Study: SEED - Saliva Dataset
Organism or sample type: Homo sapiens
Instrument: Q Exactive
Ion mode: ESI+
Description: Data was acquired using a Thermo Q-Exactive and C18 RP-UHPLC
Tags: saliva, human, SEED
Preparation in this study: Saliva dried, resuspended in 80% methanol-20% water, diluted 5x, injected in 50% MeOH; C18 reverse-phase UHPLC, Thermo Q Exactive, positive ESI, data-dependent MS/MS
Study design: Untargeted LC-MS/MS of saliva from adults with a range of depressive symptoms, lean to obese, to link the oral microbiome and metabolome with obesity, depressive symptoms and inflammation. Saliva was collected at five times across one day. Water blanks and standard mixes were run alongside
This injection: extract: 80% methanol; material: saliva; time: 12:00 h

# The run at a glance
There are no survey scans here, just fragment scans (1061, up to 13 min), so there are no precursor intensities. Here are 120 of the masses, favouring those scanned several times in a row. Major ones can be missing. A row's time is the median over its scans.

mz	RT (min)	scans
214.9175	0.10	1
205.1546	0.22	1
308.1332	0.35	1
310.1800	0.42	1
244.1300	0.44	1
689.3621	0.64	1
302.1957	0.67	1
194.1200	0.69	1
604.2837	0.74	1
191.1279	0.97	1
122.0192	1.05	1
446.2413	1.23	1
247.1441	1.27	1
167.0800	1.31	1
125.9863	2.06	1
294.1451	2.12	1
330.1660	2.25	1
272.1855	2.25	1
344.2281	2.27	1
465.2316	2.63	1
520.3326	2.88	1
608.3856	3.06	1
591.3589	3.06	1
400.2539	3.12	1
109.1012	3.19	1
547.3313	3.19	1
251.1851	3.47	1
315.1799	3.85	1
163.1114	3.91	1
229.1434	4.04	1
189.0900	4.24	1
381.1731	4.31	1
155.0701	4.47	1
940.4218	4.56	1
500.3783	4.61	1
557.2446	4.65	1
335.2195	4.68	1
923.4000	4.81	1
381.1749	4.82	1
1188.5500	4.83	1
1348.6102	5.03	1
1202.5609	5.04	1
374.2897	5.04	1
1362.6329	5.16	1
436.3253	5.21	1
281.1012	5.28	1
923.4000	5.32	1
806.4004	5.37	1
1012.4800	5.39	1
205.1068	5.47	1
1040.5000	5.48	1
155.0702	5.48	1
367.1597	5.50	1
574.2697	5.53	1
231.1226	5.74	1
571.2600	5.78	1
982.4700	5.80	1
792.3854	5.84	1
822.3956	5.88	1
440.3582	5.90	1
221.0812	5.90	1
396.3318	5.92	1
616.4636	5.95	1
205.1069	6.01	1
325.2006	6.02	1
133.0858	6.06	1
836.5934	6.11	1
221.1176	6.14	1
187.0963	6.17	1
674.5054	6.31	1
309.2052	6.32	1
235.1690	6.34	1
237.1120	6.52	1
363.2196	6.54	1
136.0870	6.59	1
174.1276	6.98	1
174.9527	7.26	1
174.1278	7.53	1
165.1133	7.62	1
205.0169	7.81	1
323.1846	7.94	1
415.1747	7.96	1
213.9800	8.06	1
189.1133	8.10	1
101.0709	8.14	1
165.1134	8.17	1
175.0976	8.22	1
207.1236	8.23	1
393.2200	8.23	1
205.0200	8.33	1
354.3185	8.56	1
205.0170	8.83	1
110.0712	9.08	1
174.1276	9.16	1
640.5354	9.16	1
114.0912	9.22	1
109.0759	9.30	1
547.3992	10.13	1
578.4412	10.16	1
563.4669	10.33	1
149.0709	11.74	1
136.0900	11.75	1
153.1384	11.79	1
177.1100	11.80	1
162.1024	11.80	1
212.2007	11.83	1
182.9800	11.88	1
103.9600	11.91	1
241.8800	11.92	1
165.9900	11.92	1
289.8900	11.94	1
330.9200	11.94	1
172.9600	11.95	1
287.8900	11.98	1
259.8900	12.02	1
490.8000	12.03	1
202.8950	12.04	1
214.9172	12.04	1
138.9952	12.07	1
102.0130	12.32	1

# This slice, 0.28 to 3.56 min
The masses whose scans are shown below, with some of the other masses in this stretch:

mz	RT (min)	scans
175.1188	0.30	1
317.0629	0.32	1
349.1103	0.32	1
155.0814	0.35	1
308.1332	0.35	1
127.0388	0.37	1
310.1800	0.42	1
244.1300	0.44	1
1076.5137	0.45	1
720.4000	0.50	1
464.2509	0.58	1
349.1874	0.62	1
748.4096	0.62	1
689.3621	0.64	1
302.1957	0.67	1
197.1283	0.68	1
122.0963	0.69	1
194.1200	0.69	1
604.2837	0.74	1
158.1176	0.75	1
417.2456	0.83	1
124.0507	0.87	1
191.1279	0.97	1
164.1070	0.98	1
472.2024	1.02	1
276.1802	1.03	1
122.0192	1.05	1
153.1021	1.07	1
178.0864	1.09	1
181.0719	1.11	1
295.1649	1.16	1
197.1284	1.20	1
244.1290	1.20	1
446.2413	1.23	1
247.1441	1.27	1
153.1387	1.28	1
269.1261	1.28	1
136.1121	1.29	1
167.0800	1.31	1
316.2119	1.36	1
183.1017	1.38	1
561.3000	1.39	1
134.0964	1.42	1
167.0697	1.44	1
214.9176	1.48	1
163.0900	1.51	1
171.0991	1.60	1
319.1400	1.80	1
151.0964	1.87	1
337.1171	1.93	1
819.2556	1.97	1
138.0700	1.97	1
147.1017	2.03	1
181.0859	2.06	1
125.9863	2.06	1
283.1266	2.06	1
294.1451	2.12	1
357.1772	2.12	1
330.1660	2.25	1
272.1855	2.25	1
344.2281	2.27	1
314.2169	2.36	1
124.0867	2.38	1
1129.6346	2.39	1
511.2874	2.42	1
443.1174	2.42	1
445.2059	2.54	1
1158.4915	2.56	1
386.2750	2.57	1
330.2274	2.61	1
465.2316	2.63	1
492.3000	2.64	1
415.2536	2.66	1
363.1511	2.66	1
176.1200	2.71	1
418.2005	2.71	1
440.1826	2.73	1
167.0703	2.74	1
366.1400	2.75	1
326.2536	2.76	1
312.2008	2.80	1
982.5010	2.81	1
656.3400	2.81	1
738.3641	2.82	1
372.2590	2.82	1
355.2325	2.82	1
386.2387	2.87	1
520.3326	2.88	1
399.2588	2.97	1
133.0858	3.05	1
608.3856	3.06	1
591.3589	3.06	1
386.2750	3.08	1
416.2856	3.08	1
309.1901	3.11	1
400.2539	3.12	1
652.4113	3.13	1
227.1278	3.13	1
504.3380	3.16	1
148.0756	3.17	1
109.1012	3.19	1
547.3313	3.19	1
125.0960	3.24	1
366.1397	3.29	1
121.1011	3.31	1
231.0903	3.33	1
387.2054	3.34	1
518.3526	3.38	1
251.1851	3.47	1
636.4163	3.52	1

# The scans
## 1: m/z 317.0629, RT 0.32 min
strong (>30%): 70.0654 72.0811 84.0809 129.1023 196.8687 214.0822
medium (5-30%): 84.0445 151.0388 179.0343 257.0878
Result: Low-mass fragments fit 129.1023 C6H13N2O+, 84.0809 C5H10N+, 84.0445 C4H6NO+, 72.0811 C4H10N+, 70.0654 C4H8N+. Commonly read as 84.0809 (lysine or pipecolate immonium), 84.0445 (glutamate or glutamine fragment), 70.0654 (proline immonium), though other structures fit.

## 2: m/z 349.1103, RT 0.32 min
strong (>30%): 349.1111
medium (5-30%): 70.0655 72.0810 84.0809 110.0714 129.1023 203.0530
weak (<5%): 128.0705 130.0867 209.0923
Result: Losses from the precursor: C6H10O4 to 203.0530. Low-mass fragments fit 130.0867 C6H12NO2+, 129.1023 C6H13N2O+, 128.0705 C6H10NO2+, 84.0809 C5H10N+, 72.0810 C4H10N+, 70.0655 C4H8N+. Commonly read as 84.0809 (lysine or pipecolate immonium), 70.0655 (proline immonium), though other structures fit. Candidate ion formulas, none certain: C10H17N6O8+ 0.21.

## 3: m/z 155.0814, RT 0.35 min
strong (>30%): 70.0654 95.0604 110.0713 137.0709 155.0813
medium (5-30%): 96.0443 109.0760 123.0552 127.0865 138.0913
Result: The ion is C7H11N2O2+. This scan alone may not settle the call.
Peak assignments: 70.0654 C4H8N+ (C3H3NO2 lost) | 95.0604 C5H7N2+ (C2H4O2 lost) | 96.0443 C5H6NO+ (C2H5NO lost) | 109.0760 C6H9N2+ (CH2O2 lost) | 123.0552 C6H7N2O+ (CH4O lost) | 127.0865 C6H11N2O+ (CO lost) | 137.0709 C7H9N2O+ (H2O lost) | 155.0813 C7H11N2O2+ (precursor)

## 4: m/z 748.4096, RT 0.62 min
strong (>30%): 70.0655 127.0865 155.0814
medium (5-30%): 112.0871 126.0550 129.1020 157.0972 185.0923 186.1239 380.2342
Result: Likely formula C33H53N11O9 ([M+H]+, ion C33H54N11O9+). Likely class: Polypeptides.
Peak assignments: 70.0655 C4H8N+ | 112.0871 C5H10N3+ | 126.0550 C6H8NO2+ | 127.0865 C6H11N2O+ | 129.1020 C6H13N2O+ | 155.0814 C7H11N2O2+ | 157.0972 C7H13N2O2+ | 185.0923 C8H13N2O3+ | 186.1239 C8H16N3O2+ | 380.2342 C23H30N3O2+
Ranked candidates for C33H53N11O9 [M+H]+: NCC(=O)N1CCCC1C(=O)N1CCCC1C(=O)NC(CCCN=C(N)N)C(=O)N1CCCC1C(=O)N1CCCC1C(=O)NC(CCC(N)=O)C(=O)O (in silico): 0.17 | not listed: 0.83

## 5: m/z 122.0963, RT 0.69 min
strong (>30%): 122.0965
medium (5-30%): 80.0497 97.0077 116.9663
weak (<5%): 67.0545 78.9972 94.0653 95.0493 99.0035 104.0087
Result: The ion is C8H12N+.

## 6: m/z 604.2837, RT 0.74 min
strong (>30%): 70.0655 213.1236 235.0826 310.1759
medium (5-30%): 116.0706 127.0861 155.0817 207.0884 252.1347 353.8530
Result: Low-mass fragments fit 155.0817 C7H11N2O2+, 116.0706 C5H10NO2+, 70.0655 C4H8N+. Commonly read as 70.0655 (proline immonium), though other structures fit.

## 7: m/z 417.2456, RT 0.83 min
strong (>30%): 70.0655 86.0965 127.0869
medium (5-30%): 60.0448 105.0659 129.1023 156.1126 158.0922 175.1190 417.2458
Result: Likely formula C17H32N6O6 ([M+H]+, ion C17H33N6O6+). Likely class: Polypeptides. This scan alone may not settle the call.
Peak assignments: 60.0448 C2H6NO+ | 70.0655 C4H8N+ | 86.0965 C5H12N+ | 105.0659 C3H9N2O2+ | 127.0869 C6H11N2O+ | 129.1023 C6H13N2O+ | 156.1126 C7H14N3O+ | 158.0922 C6H12N3O2+ | 175.1190 C6H15N4O2+ | 417.2458 C17H33N6O6+ (precursor)

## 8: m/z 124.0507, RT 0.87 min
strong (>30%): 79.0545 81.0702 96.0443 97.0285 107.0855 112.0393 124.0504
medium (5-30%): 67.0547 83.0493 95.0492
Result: Ion formula probably C5H6N3O+.

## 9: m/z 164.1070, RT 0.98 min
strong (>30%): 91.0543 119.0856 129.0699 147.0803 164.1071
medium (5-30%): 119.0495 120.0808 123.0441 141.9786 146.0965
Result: [M+H]+ of C10H13NO; best candidate, uncertain: 3-amino-4-phenylbutan-2-one, CC(=O)C(N)Cc1ccccc1.
Peak assignments: 91.0543 C7H7+ (C3H7NO lost) | 119.0495 C8H7O+ (C2H7N lost) | 119.0856 C9H11+ (CH3NO lost) | 120.0808 C8H10N+ (C2H4O lost) | 129.0699 C10H9+ (H2O + NH3 lost) | 146.0965 C10H12N+ (H2O lost) | 147.0803 C10H11O+ (NH3 lost) | 164.1071 C10H14NO+ (precursor)
Ranked candidates for C10H13NO [M+H]+: 3-amino-4-phenylbutan-2-one, CC(=O)C(N)Cc1ccccc1: 0.67 | not listed: 0.33

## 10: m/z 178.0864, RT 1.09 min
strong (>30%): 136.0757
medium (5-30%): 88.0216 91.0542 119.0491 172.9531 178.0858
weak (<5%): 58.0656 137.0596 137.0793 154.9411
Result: Likely formula C10H11NO2 ([M+H]+, ion C10H12NO2+).
Peak assignments: 91.0542 C7H7+ (C3H5NO2 lost) | 119.0491 C8H7O+ (C2H5NO lost) | 136.0757 C8H10NO+ (C2H2O lost) | 178.0858 C10H12NO2+ (precursor)

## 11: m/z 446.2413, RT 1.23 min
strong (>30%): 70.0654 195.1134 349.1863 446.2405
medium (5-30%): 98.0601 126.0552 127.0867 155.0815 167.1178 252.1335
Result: Likely formula C22H31N5O5 ([M+H]+, ion C22H32N5O5+). Likely class: Carboxylic acids and derivatives.
Peak assignments: 70.0654 C4H8N+ | 98.0601 C5H8NO+ | 126.0552 C6H8NO2+ | 127.0867 C6H11N2O+ | 155.0815 C7H11N2O2+ | 167.1178 C9H15N2O+ | 195.1134 C10H15N2O2+ | 252.1335 C12H18N3O3+ | 349.1863 C17H25N4O4+ (C5H7NO lost) | 446.2405 C22H32N5O5+ (precursor)
Ranked candidates for C22H31N5O5 [M+H]+: O=C1NCC(=O)N2CCCC2C(=O)N2CCCC2C(=O)N2CCCC2C(=O)N2CCCC12 (in silico): 0.20 | not listed: 0.80

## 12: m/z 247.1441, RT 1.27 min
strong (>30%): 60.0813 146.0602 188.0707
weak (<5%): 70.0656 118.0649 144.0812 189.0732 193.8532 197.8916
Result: The ion is C14H19N2O2+. Likely class: Carboxylic acids and derivatives.
Peak assignments: 60.0813 C3H10N+ | 144.0812 C10H10N+ | 146.0602 C9H8NO+ | 188.0707 C11H10NO2+ (C3H9N lost)

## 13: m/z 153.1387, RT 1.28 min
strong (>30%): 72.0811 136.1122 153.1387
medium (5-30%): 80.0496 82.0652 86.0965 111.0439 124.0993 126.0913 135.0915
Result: The ion is C9H17N2+.
Peak assignments: 72.0811 C4H10N+ (C5H7N lost) | 80.0496 C5H6N+ (C4H11N lost) | 82.0652 C5H8N+ (C4H9N lost) | 86.0965 C5H12N+ (C4H5N lost) | 136.1122 C9H14N+ (NH3 lost) | 153.1387 C9H17N2+ (precursor)

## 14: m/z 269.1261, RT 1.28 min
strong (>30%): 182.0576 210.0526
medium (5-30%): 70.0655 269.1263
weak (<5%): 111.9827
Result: [M+Na]+ of C14H18N2O2; best candidate, uncertain: Hypaphorine, C[N+](C)(C)C(Cc1c[nH]c2ccccc12)C(=O)O. This scan alone may not settle the call.
Peak assignments: 70.0655 C4H8N+ | 182.0576 C10H9NNaO+ (C4H9NO lost) | 210.0526 C11H9NNaO2+ (C3H9N lost) | 269.1263 C14H18N2NaO2+ (precursor)
Ranked candidates: Hypaphorine, C[N+](C)(C)C(Cc1c[nH]c2ccccc12)C(=O)O as [M+Na]+: 0.57 | 3-(1H-indol-3-yl)-2-(propylamino)propanoic acid, CCCNC(Cc1c[nH]c2ccccc12)C(=O)O as [M+Na]+: 0.21 | 3-(1H-indol-3-yl)-2-(propan-2-ylamino)propanoic acid, CC(C)NC(Cc1c[nH]c2ccccc12)C(=O)O as [M+Na]+: 0.03 | not listed: 0.19

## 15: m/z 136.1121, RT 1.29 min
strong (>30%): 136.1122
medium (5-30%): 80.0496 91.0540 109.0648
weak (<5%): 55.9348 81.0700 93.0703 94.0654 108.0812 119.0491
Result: The ion is C9H14N+.
Peak assignments: 80.0496 C5H6N+ (C4H8 lost) | 81.0700 C6H9+ (C3H5N lost) | 91.0540 C7H7+ (C2H7N lost) | 93.0703 C7H9+ (C2H5N lost) | 94.0654 C6H8N+ (C3H6 lost) | 108.0812 C7H10N+ (C2H4 lost) | 136.1122 C9H14N+ (precursor)

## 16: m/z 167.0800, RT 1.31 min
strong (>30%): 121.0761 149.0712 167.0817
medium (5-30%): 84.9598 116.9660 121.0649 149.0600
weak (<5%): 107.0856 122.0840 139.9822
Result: Likely formula C8H10N2O2 ([M+H]+, ion C8H11N2O2+).
Peak assignments: 121.0761 C7H9N2+ (CH2O2 lost) | 122.0840 C7H10N2+• | 149.0712 C8H9N2O+ (H2O lost) | 167.0817 C8H11N2O2+ (precursor)

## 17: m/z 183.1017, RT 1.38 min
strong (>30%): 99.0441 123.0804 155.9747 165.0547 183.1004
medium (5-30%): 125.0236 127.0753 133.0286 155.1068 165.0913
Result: Likely formula C10H14O3 ([M+H]+, ion C10H15O3+).
Peak assignments: 99.0441 C5H7O2+ (C5H8O lost) | 123.0804 C8H11O+ (C2H4O2 lost) | 125.0236 C6H5O3+ (C4H10 lost) | 127.0753 C7H11O2+ (C3H4O lost) | 155.1068 C9H15O2+ (CO lost) | 165.0913 C10H13O2+ (H2O lost) | 183.1004 C10H15O3+ (precursor)

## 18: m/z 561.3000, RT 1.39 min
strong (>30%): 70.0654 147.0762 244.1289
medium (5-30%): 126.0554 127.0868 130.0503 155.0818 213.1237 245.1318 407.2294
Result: Likely formula C27H40N6O7 ([M+H]+, ion C27H41N6O7+). This scan alone may not settle the call.
Peak assignments: 70.0654 C4H8N+ | 126.0554 C6H8NO2+ | 127.0868 C6H11N2O+ | 130.0503 C5H8NO3+ | 147.0762 C5H11N2O3+ | 155.0818 C7H11N2O2+ | 213.1237 C10H17N2O3+ | 244.1289 C10H18N3O4+ | 407.2294 C20H31N4O5+

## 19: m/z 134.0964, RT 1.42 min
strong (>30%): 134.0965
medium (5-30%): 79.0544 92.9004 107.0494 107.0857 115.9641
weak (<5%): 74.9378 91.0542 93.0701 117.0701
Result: The ion is C9H12N+.

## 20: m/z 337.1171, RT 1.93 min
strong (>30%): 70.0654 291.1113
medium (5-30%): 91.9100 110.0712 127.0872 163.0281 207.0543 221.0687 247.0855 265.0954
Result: Losses from the precursor: CH2O2 to 291.1113. Low-mass fragments fit 127.0872 C6H11N2O+, 110.0712 C5H8N3+, 70.0654 C4H8N+. Commonly read as 70.0654 (proline immonium), though other structures fit. Candidate ion formulas, none certain: C11H21N4O6S+ 0.26.

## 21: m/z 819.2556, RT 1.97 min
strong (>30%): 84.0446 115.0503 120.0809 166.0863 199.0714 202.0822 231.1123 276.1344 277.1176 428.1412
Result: Low-mass fragments fit 120.0809 C8H10N+, 115.0503 C4H7N2O2+, 84.0446 C4H6NO+. Commonly read as 120.0809 (phenylalanine immonium), 84.0446 (glutamate or glutamine fragment), though other structures fit.

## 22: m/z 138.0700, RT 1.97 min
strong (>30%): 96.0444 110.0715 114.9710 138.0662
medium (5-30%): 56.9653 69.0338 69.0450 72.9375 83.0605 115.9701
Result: No confident match or formula.

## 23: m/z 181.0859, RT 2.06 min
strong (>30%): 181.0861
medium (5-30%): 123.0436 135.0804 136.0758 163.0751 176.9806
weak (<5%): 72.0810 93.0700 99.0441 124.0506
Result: Likely formula C10H12O3 ([M+H]+, ion C10H13O3+).
Peak assignments: 93.0700 C7H9+ (C3H4O3 lost) | 99.0441 C5H7O2+ (C5H6O lost) | 123.0436 C7H7O2+ (C3H6O lost) | 135.0804 C9H11O+ (CH2O2 lost) | 163.0751 C10H11O2+ (H2O lost) | 181.0861 C10H13O3+ (precursor)

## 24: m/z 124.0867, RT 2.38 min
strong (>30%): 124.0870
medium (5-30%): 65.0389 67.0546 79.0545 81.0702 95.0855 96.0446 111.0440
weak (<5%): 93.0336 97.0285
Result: Ion formula probably C6H10N3+.

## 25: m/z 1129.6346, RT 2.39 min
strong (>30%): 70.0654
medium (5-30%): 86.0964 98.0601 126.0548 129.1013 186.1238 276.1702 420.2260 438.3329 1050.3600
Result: Low-mass fragments fit 98.0601 C5H8NO+, 86.0964 C5H12N+, 70.0654 C4H8N+. Commonly read as 86.0964 (leucine or isoleucine immonium), 70.0654 (proline immonium), though other structures fit.

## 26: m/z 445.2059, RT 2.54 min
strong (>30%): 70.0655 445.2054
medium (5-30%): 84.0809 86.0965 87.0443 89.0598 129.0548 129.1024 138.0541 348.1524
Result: Likely formula C20H30N4O6 ([M+Na]+, ion C20H30N4NaO6+). Likely class: Polypeptides. Another ion of the same compound would help confirm this.
Peak assignments: 70.0655 C4H8N+ | 84.0809 C5H10N+ | 86.0965 C5H12N+ | 87.0443 C4H7O2+ | 89.0598 C4H9O2+ | 129.0548 C6H9O3+ | 129.1024 C6H13N2O+ | 138.0541 C7H8NO2+ | 348.1524 C15H23N3NaO5+ (C5H7NO lost) | 445.2054 C20H30N4NaO6+ (precursor)

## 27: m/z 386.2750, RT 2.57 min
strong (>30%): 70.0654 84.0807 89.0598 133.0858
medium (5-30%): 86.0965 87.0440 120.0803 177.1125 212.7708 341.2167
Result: Losses from the precursor: C2H7N to 341.2167. Low-mass fragments fit 133.0858 C6H13O3+, 120.0803 C8H10N+, 89.0598 C4H9O2+, 87.0440 C4H7O2+, 86.0965 C5H12N+, 84.0807 C5H10N+, 70.0654 C4H8N+. Commonly read as 133.0858 (polyethylene glycol unit), 89.0598 (polyethylene glycol unit), 86.0965 (leucine or isoleucine immonium), though other structures fit.

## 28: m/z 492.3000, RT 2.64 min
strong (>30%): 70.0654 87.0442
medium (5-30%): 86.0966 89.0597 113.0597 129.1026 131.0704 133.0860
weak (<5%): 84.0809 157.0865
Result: Ion formula probably C20H46NO12+. Likely class: Organooxygen compounds.
Peak assignments: 87.0442 C4H7O2+ | 89.0597 C4H9O2+ | 113.0597 C6H9O2+ | 131.0704 C6H11O3+ | 133.0860 C6H13O3+ | 157.0865 C8H13O3+

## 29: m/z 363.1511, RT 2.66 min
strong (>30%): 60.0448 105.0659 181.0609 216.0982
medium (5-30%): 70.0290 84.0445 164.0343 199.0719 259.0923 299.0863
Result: [M+H]+ of C13H22N4O8; a weak lead is Ser-Gln-Glu, NC(=O)CCC(NC(=O)C(N)CO)C(=O)NC(CCC(=O)O)C(=O)O or something close to it.
Peak assignments: 60.0448 C2H6NO+ | 70.0290 C3H4NO+ | 84.0445 C4H6NO+ | 105.0659 C3H9N2O2+ | 164.0343 C8H6NO3+ | 181.0609 C8H9N2O3+ | 199.0719 C8H11N2O4+ | 216.0982 C8H14N3O4+ | 259.0923 C10H15N2O6+ | 299.0863 C12H15N2O7+

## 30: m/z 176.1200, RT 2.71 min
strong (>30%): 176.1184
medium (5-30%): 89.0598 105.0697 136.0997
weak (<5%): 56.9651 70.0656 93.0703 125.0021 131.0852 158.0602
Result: Low-mass fragments fit 131.0852 C10H11+, 105.0697 C8H9+, 93.0703 C7H9+, 70.0656 C4H8N+.

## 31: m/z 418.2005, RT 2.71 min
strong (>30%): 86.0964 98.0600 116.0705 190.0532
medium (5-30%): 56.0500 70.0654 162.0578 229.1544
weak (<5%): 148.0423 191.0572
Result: Likely formula C18H31N3O6S ([M+H]+, ion C18H32N3O6S+).
Peak assignments: 56.0500 C3H6N+ | 70.0654 C4H8N+ | 86.0964 C5H12N+ | 98.0600 C5H8NO+ | 116.0705 C5H10NO2+ | 162.0578 C6H12NO2S+ | 190.0532 C7H12NO3S+ | 229.1544 C11H21N2O3+
Ranked candidates for C18H31N3O6S [M+H]+: CCC(C)C(NC(=O)C(CCS(C)=O)NC(C)=O)C(=O)N1CCCC1C(=O)O (in silico): 0.06 | CC(=O)NC(CCS(C)=O)C(=O)NC(CC(C)C)C(=O)N1CCCC1C(=O)O (in silico): 0.04 | not listed: 0.90

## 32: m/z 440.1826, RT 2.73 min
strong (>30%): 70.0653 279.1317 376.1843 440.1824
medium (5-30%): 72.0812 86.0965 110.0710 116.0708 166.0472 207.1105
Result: Elutes with scan 31, and the two masses fit one molecule, C18H31N3O6S, as [M+H]+ there and [M+Na]+ here. That would make the ion C18H31N3NaO6S+.
Peak assignments: 70.0653 C4H8N+ | 72.0812 C4H10N+ | 86.0965 C5H12N+ | 110.0710 C5H8N3+ | 116.0708 C5H10NO2+ | 166.0472 C6H9NNaO3+ | 207.1105 C9H16N2NaO2+ | 279.1317 C12H20N2NaO4+ | 376.1843 C17H27N3NaO5+ (CH4OS lost) | 440.1824 C18H31N3NaO6S+ (precursor)

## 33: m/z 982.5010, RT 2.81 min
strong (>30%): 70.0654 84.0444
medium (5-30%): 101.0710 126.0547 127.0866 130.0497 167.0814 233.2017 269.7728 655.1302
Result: Low-mass fragments fit 130.0497 C5H8NO3+, 127.0866 C6H11N2O+, 101.0710 C4H9N2O+, 84.0444 C4H6NO+, 70.0654 C4H8N+. Commonly read as 84.0444 (glutamate or glutamine fragment), 70.0654 (proline immonium), though other structures fit.

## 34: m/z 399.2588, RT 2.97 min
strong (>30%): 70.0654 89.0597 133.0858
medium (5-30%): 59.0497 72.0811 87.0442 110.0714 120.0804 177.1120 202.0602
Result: Low-mass fragments fit 133.0858 C6H13O3+, 120.0804 C8H10N+, 110.0714 C5H8N3+, 89.0597 C4H9O2+, 87.0442 C4H7O2+, 72.0811 C4H10N+, 70.0654 C4H8N+, 59.0497 C3H7O+. Commonly read as 133.0858 (polyethylene glycol unit), 89.0597 (polyethylene glycol unit), 70.0654 (proline immonium), though other structures fit.

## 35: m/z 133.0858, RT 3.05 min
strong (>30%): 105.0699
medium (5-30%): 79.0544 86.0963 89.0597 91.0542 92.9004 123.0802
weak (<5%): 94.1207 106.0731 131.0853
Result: The ion is C6H13O3+. This scan alone may not settle the call.

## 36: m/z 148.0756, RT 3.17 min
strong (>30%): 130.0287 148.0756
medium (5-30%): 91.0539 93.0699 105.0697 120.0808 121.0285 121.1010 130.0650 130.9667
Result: Likely formula C9H9NO ([M+H]+, ion C9H10NO+).

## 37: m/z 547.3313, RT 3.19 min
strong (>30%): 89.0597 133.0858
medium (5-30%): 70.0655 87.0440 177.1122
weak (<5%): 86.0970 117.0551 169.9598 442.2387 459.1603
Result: Low-mass fragments fit 89.0597 C4H9O2+, 87.0440 C4H7O2+, 70.0655 C4H8N+. Commonly read as 89.0597 (polyethylene glycol unit), though other structures fit.

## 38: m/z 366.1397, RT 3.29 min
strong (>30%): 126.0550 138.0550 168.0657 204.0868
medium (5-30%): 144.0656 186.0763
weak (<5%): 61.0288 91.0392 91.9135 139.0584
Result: [M+H-H2O]+ of C14H25NO11; a weak lead is Gal.beta.1-4GlcNAc, CC(=O)NC1C(O)OC(CO)C(OC2OC(CO)C(O)C(O)C2O)C1O or something close to it. Likely class: Organooxygen compounds.
Peak assignments: 126.0550 C6H8NO2+ | 138.0550 C7H8NO2+ | 144.0656 C6H10NO3+ | 168.0657 C8H10NO3+ | 186.0763 C8H12NO4+ | 204.0868 C8H14NO5+

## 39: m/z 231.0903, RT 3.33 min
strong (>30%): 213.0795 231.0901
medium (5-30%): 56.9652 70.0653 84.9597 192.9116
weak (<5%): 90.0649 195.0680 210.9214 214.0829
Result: Losses from the precursor: H2O to 213.0795. Low-mass fragments fit 70.0653 C4H8N+. Commonly read as 70.0653 (proline immonium), though other structures fit.

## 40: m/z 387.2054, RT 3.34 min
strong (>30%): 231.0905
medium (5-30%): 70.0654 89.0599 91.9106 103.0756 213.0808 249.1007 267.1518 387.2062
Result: Low-mass fragments fit 103.0756 C5H11O2+, 89.0599 C4H9O2+, 70.0654 C4H8N+. Candidate ion formulas, none certain: C17H31N4O4S+ 0.23.

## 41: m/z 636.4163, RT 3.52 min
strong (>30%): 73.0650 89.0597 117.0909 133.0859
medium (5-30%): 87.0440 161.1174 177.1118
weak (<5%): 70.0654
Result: [M+NH4]+ of C28H58O14; best candidate, uncertain: CCOCCOCCOCCOCCOCCOCCOCCOCCOCCOCCOCCOCCOCCO. Likely class: Organooxygen compounds.
Peak assignments: 73.0650 C4H9O+ | 87.0440 C4H7O2+ | 89.0597 C4H9O2+ | 117.0909 C6H13O2+ | 133.0859 C6H13O3+ | 161.1174 C8H17O3+ | 177.1118 C8H17O4+
Ranked candidates for C28H58O14 [M+NH4]+: CCOCCOCCOCCOCCOCCOCCOCCOCCOCCOCCOCCOCCOCCO: 0.68 | not listed: 0.32

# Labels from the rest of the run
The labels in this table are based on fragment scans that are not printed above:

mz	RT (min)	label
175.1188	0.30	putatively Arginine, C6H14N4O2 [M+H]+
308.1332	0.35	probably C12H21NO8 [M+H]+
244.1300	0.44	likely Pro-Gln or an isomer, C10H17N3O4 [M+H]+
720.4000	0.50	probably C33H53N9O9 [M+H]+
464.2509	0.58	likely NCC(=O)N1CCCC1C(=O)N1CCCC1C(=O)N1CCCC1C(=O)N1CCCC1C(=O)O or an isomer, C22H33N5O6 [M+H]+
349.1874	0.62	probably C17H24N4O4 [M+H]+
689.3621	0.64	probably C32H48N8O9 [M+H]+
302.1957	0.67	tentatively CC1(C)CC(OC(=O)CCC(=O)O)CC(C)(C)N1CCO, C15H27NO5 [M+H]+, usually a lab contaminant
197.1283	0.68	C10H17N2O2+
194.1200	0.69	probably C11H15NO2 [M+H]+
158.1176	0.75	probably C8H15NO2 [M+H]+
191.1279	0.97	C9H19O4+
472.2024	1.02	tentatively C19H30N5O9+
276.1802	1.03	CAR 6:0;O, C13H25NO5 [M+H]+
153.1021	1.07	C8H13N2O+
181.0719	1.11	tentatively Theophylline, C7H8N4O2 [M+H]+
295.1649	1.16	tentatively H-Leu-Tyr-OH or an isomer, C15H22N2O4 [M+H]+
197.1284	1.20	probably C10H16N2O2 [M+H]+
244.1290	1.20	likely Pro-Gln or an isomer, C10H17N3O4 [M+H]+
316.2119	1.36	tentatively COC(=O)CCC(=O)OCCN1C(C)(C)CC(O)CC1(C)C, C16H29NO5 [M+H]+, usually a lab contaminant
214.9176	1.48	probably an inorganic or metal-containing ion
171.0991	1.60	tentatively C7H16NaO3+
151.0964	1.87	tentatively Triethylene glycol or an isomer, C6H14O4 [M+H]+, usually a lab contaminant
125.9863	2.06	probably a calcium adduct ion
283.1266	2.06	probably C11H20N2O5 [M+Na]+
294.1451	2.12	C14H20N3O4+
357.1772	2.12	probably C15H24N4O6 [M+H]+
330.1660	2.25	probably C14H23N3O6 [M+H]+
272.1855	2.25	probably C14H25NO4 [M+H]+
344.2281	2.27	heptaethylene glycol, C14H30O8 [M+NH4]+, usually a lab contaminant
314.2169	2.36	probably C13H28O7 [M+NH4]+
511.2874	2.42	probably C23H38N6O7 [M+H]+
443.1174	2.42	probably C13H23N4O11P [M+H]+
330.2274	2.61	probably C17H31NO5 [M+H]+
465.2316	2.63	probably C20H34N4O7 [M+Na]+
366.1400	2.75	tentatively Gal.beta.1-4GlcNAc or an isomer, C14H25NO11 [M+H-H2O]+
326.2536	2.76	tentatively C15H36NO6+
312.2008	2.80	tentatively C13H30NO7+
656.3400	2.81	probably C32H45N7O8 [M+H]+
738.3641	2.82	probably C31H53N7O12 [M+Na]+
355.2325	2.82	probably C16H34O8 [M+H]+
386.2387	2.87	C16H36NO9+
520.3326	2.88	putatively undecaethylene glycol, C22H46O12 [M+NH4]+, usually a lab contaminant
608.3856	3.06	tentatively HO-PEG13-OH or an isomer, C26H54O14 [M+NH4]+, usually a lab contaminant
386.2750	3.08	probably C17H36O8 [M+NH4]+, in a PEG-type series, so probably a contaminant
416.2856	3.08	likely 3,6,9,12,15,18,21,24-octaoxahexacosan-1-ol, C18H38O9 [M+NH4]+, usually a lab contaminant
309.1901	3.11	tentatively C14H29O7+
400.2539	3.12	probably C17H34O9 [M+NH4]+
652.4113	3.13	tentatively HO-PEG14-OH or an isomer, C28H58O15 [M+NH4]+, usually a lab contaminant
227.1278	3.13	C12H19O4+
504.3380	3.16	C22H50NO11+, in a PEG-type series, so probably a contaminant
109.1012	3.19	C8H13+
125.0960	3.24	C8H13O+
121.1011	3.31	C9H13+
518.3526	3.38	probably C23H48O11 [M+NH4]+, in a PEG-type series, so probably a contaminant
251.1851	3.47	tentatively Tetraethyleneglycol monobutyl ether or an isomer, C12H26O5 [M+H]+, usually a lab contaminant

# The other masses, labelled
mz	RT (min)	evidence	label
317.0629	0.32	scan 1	no label
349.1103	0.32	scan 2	no label
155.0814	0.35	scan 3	probably C7H11N2O2+
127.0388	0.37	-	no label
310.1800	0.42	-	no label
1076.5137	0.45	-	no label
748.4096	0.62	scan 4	probably C33H53N11O9 [M+H]+
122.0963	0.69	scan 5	probably C8H12N+
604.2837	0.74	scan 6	no label
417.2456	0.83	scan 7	probably C17H32N6O6 [M+H]+
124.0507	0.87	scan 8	tentatively C5H6N3O+
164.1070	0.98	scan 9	tentatively 3-amino-4-phenylbutan-2-one, C10H13NO [M+H]+
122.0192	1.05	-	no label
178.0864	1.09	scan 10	probably C10H11NO2 [M+H]+
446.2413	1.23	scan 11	probably C22H31N5O5 [M+H]+
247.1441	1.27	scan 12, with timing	probably [M+H]+ of the molecule that gives 269.1261 (tentatively Hypaphorine)
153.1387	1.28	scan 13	C9H17N2+
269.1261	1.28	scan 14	tentatively Hypaphorine, C14H18N2O2 [M+Na]+
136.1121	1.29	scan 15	C9H14N+
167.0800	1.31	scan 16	probably C8H10N2O2 [M+H]+
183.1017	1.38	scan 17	probably C10H14O3 [M+H]+
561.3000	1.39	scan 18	probably C27H40N6O7 [M+H]+
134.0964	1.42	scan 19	probably C9H12N+
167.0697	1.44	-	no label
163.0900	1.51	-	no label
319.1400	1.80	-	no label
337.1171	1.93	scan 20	no label
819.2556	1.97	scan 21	no label
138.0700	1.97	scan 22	no label
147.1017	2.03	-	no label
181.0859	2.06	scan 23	probably C10H12O3 [M+H]+
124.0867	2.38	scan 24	tentatively C6H10N3+
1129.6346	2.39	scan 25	no label
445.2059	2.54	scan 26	probably C20H30N4O6 [M+Na]+
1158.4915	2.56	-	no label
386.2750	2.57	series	probably a PEG-type polymer or detergent, in a series 44.026 Da apart in neutral mass
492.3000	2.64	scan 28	tentatively C20H46NO12+
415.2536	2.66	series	probably a PEG-type polymer or detergent, in a series 44.026 Da apart in neutral mass
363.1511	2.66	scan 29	tentatively Ser-Gln-Glu or an isomer, C13H22N4O8 [M+H]+
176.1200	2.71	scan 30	no label
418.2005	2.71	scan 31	probably C18H31N3O6S [M+H]+
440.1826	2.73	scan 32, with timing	probably [M+Na]+ of the molecule that gives 418.2005 (C18H31N3O6S)
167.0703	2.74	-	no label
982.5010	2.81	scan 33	no label
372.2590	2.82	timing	probably [M+NH4]+ of the molecule that gives 355.2325 (C16H34O8)
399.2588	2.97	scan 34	no label
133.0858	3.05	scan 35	probably C6H13O3+
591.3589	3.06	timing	probably [M+H]+ of the molecule that gives 608.3856 (tentatively HO-PEG13-OH or an isomer), usually a lab contaminant
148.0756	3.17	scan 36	probably C9H9NO [M+H]+
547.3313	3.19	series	probably a PEG-type polymer or detergent, in a series 44.026 Da apart in neutral mass
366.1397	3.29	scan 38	tentatively Gal.beta.1-4GlcNAc or an isomer, C14H25NO11 [M+H-H2O]+
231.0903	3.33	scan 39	no label
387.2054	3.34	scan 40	no label
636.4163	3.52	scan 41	tentatively CCOCCOCCOCCOCCOCCOCCOCCOCCOCCOCCOCCOCCOCCO, C28H58O14 [M+NH4]+, usually a lab contaminant

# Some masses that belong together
- At 1.28 min, 2 masses probably come from one molecule, tentatively Hypaphorine (C14H18N2O2): 269.1261 [M+Na]+ and 247.1441 [M+H]+.
- At 2.71 min, 2 masses probably come from one molecule, C18H31N3O6S: 418.2005 [M+H]+ and 440.1826 [M+Na]+.
- At 2.82 min, 2 masses probably come from one molecule, C16H34O8: 355.2325 [M+H]+ and 372.2590 [M+NH4]+.
- At 3.06 min, 2 masses probably come from one molecule, tentatively HO-PEG13-OH or an isomer (C26H54O14), usually a lab contaminant: 608.3856 [M+NH4]+ and 591.3589 [M+H]+.